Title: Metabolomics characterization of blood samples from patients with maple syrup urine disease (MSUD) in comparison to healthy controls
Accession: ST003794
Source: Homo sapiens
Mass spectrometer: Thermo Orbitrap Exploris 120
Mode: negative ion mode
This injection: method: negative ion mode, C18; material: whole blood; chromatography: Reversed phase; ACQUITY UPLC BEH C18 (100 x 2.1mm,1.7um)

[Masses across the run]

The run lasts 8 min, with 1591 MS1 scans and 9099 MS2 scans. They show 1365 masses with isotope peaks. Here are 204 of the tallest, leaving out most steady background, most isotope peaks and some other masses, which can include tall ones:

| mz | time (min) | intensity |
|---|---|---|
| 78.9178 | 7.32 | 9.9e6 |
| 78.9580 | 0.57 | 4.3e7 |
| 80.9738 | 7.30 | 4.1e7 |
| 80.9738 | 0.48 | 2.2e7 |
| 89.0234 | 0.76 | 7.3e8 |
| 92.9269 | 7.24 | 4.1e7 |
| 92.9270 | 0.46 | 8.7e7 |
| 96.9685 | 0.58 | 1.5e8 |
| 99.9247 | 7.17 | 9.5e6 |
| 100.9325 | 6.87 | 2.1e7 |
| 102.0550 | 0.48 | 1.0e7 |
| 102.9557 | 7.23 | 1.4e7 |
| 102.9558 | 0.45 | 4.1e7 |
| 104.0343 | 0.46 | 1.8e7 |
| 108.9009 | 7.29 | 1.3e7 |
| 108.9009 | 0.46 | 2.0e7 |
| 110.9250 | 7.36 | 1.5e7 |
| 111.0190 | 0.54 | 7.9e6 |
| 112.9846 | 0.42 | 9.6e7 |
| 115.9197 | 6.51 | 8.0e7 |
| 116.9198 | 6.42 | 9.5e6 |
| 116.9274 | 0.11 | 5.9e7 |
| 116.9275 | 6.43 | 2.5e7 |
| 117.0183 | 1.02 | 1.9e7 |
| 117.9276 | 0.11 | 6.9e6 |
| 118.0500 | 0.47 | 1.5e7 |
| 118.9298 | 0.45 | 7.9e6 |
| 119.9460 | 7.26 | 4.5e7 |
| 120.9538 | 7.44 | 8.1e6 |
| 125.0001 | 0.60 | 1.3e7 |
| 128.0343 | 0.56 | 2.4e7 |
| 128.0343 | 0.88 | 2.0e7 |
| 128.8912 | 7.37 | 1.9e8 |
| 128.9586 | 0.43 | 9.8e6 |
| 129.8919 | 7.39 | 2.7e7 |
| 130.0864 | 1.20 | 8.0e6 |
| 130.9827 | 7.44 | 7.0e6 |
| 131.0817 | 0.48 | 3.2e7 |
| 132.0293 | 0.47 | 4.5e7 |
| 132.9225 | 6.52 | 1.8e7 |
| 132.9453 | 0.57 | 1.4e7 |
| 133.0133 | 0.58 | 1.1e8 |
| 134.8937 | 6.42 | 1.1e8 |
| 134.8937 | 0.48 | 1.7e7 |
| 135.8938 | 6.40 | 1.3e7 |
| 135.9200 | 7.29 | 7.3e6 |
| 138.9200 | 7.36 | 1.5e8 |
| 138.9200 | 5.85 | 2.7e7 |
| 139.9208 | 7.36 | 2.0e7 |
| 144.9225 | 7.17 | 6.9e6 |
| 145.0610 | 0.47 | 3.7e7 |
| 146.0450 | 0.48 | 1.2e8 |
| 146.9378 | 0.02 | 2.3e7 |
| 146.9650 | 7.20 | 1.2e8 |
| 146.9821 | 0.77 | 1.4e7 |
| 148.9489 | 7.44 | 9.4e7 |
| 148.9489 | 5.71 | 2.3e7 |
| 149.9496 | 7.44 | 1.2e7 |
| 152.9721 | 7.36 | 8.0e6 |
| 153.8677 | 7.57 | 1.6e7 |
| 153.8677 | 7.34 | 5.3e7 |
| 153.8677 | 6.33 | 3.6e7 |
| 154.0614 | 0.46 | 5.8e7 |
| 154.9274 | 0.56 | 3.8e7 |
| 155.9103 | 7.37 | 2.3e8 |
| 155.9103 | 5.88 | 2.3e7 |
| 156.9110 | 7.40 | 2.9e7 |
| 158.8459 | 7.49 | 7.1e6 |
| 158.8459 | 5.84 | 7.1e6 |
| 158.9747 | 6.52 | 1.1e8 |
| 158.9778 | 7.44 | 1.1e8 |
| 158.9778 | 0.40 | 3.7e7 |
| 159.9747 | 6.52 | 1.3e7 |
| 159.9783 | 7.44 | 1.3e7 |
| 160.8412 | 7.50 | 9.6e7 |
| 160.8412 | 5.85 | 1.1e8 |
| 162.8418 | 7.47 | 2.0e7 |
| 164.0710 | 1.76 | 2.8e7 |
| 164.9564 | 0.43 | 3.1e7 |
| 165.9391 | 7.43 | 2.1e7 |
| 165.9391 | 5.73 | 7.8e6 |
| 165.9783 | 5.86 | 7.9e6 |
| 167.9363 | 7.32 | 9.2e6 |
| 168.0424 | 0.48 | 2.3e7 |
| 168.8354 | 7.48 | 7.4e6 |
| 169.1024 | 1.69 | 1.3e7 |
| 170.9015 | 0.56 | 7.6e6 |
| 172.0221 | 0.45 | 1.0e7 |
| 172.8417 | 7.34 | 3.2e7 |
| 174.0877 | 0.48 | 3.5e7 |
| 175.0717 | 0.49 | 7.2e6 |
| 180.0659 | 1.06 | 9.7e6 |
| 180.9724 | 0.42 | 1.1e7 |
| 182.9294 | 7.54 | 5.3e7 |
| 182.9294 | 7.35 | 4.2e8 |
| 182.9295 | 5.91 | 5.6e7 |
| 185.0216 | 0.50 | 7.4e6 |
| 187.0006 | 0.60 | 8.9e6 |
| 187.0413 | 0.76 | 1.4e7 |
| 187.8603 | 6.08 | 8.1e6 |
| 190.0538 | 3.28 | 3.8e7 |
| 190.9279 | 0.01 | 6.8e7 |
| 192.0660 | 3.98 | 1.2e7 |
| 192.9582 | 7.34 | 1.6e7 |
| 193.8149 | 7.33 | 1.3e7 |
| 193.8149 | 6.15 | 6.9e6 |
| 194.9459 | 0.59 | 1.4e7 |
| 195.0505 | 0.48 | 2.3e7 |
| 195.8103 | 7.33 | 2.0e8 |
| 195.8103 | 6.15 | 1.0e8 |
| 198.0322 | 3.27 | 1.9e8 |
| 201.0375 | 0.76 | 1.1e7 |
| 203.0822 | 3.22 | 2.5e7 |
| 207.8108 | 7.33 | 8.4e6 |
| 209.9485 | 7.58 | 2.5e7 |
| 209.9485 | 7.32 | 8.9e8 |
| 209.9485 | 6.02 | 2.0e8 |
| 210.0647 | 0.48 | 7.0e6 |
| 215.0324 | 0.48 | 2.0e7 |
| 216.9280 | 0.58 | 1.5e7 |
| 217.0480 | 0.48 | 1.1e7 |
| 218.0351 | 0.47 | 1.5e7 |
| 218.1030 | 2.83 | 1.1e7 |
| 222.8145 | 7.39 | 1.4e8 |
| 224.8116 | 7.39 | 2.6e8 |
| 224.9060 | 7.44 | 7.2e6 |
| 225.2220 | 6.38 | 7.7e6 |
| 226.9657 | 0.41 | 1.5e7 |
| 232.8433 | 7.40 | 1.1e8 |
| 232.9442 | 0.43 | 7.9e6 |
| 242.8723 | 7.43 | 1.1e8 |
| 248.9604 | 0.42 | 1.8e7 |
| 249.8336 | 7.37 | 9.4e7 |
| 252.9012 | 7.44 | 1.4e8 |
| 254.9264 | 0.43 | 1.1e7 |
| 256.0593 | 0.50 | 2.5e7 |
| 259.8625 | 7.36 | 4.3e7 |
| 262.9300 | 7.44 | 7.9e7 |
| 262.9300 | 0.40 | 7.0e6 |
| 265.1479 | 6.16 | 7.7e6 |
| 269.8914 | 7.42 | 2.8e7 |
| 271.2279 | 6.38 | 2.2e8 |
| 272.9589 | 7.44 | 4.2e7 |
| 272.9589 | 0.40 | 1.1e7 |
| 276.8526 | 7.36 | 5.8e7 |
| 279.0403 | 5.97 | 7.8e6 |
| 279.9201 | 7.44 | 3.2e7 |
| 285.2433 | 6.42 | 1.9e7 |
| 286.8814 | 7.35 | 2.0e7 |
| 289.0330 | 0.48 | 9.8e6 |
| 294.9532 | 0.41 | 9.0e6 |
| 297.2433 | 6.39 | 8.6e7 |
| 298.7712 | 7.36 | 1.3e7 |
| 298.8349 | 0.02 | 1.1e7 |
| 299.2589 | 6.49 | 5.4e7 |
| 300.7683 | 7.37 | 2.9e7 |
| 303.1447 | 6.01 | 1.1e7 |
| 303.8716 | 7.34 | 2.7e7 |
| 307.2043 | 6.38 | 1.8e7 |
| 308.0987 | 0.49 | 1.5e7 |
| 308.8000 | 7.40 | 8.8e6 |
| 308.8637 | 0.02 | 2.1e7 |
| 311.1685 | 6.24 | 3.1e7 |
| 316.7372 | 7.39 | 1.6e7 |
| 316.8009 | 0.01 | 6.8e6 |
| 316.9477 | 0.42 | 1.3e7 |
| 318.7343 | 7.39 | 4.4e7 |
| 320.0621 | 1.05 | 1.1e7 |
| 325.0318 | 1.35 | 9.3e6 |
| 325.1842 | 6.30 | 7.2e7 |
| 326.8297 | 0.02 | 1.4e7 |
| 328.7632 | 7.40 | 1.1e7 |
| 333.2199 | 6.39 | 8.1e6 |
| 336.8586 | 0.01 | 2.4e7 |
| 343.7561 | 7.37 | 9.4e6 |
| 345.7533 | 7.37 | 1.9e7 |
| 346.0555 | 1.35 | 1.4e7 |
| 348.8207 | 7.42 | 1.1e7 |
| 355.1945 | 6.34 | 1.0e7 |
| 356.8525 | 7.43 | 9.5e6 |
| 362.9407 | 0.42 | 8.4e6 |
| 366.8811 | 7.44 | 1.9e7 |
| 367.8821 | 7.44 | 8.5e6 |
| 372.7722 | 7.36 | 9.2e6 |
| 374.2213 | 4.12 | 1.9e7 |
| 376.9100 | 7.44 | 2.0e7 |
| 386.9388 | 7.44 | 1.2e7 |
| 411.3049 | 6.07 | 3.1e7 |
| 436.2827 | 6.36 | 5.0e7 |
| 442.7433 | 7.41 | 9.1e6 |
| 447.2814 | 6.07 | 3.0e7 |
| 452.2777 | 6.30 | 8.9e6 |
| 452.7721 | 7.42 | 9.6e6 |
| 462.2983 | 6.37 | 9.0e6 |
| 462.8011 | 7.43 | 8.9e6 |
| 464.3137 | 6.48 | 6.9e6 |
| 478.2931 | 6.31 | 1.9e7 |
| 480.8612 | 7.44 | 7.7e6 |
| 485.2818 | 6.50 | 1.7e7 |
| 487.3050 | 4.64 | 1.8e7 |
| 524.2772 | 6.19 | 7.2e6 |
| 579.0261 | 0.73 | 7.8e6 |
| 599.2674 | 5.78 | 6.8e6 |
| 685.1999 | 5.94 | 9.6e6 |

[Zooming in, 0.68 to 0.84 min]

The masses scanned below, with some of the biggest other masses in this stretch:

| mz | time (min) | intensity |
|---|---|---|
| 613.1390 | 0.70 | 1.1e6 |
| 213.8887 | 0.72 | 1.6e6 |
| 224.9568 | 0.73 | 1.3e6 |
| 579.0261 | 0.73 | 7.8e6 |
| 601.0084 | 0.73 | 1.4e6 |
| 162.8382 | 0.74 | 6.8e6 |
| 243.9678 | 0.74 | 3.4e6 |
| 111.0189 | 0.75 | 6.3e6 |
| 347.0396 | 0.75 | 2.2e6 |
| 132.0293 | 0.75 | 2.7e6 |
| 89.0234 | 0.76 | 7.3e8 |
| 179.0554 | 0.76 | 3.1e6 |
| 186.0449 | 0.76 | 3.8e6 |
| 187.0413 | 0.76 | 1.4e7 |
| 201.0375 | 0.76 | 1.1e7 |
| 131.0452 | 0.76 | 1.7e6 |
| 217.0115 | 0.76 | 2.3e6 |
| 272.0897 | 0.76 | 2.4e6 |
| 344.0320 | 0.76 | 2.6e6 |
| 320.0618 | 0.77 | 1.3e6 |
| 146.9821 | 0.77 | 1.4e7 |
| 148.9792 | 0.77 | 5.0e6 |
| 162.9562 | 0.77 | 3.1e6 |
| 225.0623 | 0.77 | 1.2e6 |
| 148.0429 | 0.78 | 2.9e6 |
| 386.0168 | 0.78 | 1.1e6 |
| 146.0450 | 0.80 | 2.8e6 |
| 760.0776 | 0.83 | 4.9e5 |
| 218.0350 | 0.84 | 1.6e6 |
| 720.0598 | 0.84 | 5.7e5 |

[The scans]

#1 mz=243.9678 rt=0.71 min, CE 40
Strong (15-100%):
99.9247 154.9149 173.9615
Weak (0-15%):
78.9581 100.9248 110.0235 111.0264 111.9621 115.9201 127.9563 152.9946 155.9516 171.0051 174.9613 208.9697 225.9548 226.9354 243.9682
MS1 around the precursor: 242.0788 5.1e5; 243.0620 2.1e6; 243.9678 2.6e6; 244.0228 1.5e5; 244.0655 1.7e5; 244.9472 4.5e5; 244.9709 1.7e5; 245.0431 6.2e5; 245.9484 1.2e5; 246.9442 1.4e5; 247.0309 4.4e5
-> Reads as inorganic or metal-containing ion.

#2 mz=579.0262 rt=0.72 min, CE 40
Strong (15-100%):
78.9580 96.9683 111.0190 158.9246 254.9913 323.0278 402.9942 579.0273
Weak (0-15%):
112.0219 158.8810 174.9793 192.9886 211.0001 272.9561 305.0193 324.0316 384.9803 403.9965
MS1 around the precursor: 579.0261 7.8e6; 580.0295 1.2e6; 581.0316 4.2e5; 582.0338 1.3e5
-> Uridine 5'-diphosphoglucuronic acid, C15H22N2O18P2, [M-H]-, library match (level 2). SMILES O=C(O)C1OC(OP(=O)(O)OP(=O)(O)OCC2OC(n3ccc(=O)[nH]c3=O)C(O)C2O)C(O)C(O)C1O Isomers are not excluded. Class: Nucleosides, nucleotides, and analogues > Pyrimidine nucleotides.
Peak formulas, by exact mass: m/z 579.0273 C15H21N2O18P2- (precursor); m/z 323.0278 C7H17O10P2-; m/z 305.0193 C14H10O6P-; m/z 211.0001 C5H8O7P-; m/z 192.9886 C5H6O6P-; m/z 174.9793 C5H4O5P-; m/z 111.0190 C4H3N2O2-; m/z 96.9683 H2O4P-; m/z 78.9580 O3P-

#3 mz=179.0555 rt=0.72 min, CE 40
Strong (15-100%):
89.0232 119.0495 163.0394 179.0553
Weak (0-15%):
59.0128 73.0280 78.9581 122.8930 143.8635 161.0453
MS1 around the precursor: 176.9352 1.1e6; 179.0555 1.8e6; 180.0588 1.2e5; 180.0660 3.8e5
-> Composition C6H11O6-; not identified further.
Peak formulas, by exact mass: m/z 179.0553 C6H11O6- (precursor); m/z 161.0453 C6H9O5- (H2O lost); m/z 89.0232 C3H5O3- (C3H6O3 lost); m/z 73.0280 C3H5O2-; m/z 59.0128 C2H3O2-

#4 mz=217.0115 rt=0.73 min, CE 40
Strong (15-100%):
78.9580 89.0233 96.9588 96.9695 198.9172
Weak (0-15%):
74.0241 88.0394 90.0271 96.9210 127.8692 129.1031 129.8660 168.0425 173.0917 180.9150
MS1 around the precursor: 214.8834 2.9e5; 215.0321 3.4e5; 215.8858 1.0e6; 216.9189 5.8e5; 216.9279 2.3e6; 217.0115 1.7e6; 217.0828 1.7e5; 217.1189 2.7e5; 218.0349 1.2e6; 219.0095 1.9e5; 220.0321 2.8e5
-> Composition C4H10O8P-; not identified further. Likely class: Organic phosphoric acids and derivatives.
Peak formulas, by exact mass: m/z 96.9695 H2O4P-; m/z 89.0233 C3H5O3-; m/z 78.9580 O3P-

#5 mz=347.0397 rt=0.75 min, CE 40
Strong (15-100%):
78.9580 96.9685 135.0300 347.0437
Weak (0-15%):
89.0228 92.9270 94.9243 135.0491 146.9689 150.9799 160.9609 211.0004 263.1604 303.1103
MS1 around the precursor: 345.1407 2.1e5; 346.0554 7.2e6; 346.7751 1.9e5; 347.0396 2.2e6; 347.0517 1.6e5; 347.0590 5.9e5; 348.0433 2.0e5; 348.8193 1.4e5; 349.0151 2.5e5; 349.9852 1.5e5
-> C10H13N4O8P, seen as [M-H]-. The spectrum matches Inosine-5'-monophosphate, O=c1[nH]cnc2c1ncn2C1OC(COP(=O)(O)O)C(O)C1O (MSI level 2). Compound class: Nucleosides, nucleotides, and analogues > Purine nucleotides.
Peak formulas, by exact mass: m/z 135.0300 C5H3N4O- from *n1cnc2c(=O)[nH]cnc21; m/z 96.9685 H2O4P- dihydrogen phosphate; m/z 78.9580 O3P- metaphosphate

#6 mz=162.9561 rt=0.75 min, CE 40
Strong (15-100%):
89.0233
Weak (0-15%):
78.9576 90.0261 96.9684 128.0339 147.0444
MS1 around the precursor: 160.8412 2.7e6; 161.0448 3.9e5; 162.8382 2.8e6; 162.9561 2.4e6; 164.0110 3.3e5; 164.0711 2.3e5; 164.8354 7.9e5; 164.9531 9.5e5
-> No confident match or formula. The spectrum may be mixed.

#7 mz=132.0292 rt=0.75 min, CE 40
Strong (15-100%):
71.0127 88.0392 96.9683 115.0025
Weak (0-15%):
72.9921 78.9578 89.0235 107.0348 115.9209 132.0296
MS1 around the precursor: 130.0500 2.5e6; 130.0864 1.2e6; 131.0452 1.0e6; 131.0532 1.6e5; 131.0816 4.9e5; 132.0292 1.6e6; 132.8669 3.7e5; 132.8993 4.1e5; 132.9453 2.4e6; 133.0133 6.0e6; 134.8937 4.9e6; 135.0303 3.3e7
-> [M-H]- of C4H7NO4; a weak lead is Aspartic acid, NC(CC(=O)O)C(=O)O or something close to it.
Peak formulas, by exact mass: m/z 132.0296 C4H6NO4- (precursor); m/z 115.0025 C4H3O4- (NH3 lost); m/z 89.0235 C3H5O3- (HNCO lost); m/z 88.0392 C3H6NO2- (CO2 lost); m/z 72.9921 C2HO3- (C2H5NO lost); m/z 71.0127 C3H3O2- (CH3NO2 lost)
Possible structures for C4H7NO4 [M-H]- (probability): Aspartic acid, NC(CC(=O)O)C(=O)O, p=48%; 4-amino-2-hydroxy-4-oxobutanoic acid, NC(=O)CC(O)C(=O)O, p=9%; none of these, p=43%

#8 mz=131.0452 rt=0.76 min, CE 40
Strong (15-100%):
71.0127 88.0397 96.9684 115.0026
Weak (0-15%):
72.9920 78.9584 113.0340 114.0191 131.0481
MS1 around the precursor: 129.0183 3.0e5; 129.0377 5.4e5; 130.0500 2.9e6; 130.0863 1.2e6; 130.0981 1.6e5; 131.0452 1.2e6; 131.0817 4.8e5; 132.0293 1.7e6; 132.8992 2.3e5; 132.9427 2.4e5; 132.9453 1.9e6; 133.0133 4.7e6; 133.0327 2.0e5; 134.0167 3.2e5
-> Losses from the precursor: NH3 to 114.0191, HNCO to 88.0397.

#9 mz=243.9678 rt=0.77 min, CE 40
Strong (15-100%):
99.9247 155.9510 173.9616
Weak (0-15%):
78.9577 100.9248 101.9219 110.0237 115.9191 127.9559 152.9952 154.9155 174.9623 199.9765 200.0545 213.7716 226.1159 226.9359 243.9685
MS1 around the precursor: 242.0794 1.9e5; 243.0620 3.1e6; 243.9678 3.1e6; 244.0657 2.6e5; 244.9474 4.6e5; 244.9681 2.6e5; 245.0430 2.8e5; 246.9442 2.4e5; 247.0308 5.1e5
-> Reads as inorganic or metal-containing ion.

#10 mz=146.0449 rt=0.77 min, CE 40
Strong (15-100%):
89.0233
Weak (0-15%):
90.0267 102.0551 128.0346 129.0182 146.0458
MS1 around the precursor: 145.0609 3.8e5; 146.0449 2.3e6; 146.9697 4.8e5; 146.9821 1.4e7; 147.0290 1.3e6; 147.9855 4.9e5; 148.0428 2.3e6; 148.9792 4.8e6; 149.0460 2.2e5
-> Likely formula C5H9NO4 ([M-H]-, ion C5H8NO4-).
Peak formulas, by exact mass: m/z 146.0458 C5H8NO4- (precursor); m/z 129.0182 C5H5O4- (NH3 lost); m/z 128.0346 C5H6NO3- (H2O lost); m/z 102.0551 C4H8NO2- (CO2 lost); m/z 89.0233 C3H5O3- (C2H3NO lost)
Possible structures for C5H9NO4 [M-H]- (probability): glutamic acid, NC(CCC(=O)O)C(=O)O, p=39%; none of these, p=61%

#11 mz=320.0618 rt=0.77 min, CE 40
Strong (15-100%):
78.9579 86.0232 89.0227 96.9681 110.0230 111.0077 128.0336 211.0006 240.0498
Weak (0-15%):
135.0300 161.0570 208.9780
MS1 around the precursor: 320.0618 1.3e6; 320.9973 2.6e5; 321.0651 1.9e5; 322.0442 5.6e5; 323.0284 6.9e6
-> Composition C11H14NO10-; not identified further. This scan alone may not settle the call.

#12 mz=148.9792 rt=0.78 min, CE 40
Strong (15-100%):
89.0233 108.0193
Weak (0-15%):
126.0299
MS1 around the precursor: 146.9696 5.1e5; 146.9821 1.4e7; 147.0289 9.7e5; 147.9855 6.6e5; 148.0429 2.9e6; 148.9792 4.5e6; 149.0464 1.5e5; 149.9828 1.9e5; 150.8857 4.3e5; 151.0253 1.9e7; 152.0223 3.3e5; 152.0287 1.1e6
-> Ion formula probably C4H2N2NaOS-. This ion alone may not settle the call. Much of the strong signal is not assigned to this ion.

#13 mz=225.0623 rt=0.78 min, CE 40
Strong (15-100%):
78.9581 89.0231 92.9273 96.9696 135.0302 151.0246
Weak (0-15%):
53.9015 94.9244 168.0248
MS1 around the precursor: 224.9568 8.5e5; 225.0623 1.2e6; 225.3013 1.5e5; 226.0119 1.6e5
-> Ion formula probably C7H13O8-. This ion alone may not settle the call.

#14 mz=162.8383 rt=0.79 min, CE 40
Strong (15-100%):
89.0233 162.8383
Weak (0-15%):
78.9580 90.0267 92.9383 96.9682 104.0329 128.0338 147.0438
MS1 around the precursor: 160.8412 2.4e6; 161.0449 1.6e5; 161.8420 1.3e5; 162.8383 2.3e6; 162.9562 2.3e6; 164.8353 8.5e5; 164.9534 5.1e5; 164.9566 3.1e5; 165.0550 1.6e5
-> Unassigned. The spectrum may be mixed.

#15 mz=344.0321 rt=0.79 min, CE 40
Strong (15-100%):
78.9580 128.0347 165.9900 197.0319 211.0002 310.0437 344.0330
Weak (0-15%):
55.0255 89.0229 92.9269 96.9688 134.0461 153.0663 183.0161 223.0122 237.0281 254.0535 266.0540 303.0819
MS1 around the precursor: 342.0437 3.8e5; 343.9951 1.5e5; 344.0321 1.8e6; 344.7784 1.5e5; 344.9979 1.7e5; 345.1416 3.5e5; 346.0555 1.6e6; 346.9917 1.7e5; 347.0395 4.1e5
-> Losses from the precursor: H2S to 310.0437.

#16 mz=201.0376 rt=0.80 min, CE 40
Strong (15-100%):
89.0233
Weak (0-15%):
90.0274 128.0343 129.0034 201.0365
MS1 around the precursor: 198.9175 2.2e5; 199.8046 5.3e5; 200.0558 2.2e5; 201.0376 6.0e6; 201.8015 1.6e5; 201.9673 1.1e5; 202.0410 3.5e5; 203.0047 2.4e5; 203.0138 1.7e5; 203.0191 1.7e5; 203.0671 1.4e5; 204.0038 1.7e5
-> Ion formula probably C6H10NaO6-. This ion alone may not settle the call.
Peak formulas, by exact mass: m/z 201.0365 C6H10NaO6- (precursor); m/z 89.0233 C3H5O3-

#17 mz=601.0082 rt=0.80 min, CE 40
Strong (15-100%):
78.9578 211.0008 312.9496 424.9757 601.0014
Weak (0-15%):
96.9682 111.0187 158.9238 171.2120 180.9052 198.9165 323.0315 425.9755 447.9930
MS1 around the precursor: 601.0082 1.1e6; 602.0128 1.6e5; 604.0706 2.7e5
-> Elutes with scan 2, and the two masses fit one molecule, C15H22N2O18P2, as [M-H]- there and [M+Na-2H]- here. [M+Na-2H]- of C15H22N2O18P2; probably Uridine 5'-diphosphoglucuronic acid, O=C(O)C1OC(OP(=O)(O)OP(=O)(O)OCC2OC(n3ccc(=O)[nH]c3=O)C(O)C2O)C(O)C(O)C1O or a near isomer. Likely class: Pyrimidine nucleotides. This ion alone may not settle the call.
Peak formulas, by exact mass: m/z 601.0014 C15H20N2NaO18P2- (precursor); m/z 424.9757 C11H11N2O12P2-; m/z 211.0008 C2H10N2NaO4P2-; m/z 111.0187 C4H3N2O2-; m/z 96.9682 H2O4P-; m/z 78.9578 O3P-

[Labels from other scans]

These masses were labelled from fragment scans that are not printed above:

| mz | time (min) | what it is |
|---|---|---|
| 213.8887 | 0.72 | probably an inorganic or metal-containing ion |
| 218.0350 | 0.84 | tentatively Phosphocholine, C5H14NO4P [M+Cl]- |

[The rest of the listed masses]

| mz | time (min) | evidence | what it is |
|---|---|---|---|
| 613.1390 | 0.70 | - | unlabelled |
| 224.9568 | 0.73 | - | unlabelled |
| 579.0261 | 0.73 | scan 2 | putatively Uridine 5'-diphosphoglucuronic acid or an isomer, C15H22N2O18P2 [M-H]- |
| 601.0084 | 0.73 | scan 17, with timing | probably [M+Na-2H]- of the molecule that gives 579.0261 (putatively Uridine 5'-diphosphoglucuronic acid or an isomer) |
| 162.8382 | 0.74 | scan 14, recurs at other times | unlabelled (perhaps background, or a peak's tail) |
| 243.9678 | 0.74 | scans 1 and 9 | probably an inorganic or metal-containing ion |
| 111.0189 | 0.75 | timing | probably an in-source fragment of the molecule that gives 579.0261 (putatively Uridine 5'-diphosphoglucuronic acid or an isomer) |
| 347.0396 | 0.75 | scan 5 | putatively Inosine-5'-monophosphate, C10H13N4O8P [M-H]- |
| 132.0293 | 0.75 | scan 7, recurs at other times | tentatively Aspartic acid or an isomer, C4H7NO4 [M-H]- (perhaps background, or a peak's tail) |
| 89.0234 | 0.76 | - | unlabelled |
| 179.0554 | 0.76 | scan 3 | C6H11O6- |
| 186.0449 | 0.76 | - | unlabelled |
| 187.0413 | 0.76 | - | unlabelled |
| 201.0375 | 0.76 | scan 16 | tentatively C6H10NaO6- |
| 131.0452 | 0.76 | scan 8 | unlabelled |
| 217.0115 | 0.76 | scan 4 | C4H10O8P- |
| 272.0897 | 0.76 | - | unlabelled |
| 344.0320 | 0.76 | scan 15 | unlabelled |
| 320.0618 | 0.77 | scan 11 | probably C11H14NO10- |
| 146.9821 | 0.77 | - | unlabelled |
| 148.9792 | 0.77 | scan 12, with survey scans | probably an isotope peak of 146.9821, and not the ion that its scan alone suggests |
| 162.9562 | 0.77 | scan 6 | unlabelled |
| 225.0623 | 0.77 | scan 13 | tentatively C7H13O8- |
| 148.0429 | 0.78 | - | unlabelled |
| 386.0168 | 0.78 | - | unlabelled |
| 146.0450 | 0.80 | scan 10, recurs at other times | probably C5H9NO4 [M-H]- (perhaps background, or a peak's tail) |
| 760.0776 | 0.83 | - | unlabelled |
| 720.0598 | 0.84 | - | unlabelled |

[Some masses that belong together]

- At 0.73 min, 3 masses probably come from one molecule, putatively Uridine 5'-diphosphoglucuronic acid or an isomer (C15H22N2O18P2): 579.0261 [M-H]-, 601.0084 [M+Na-2H]- and 111.0189 fragment.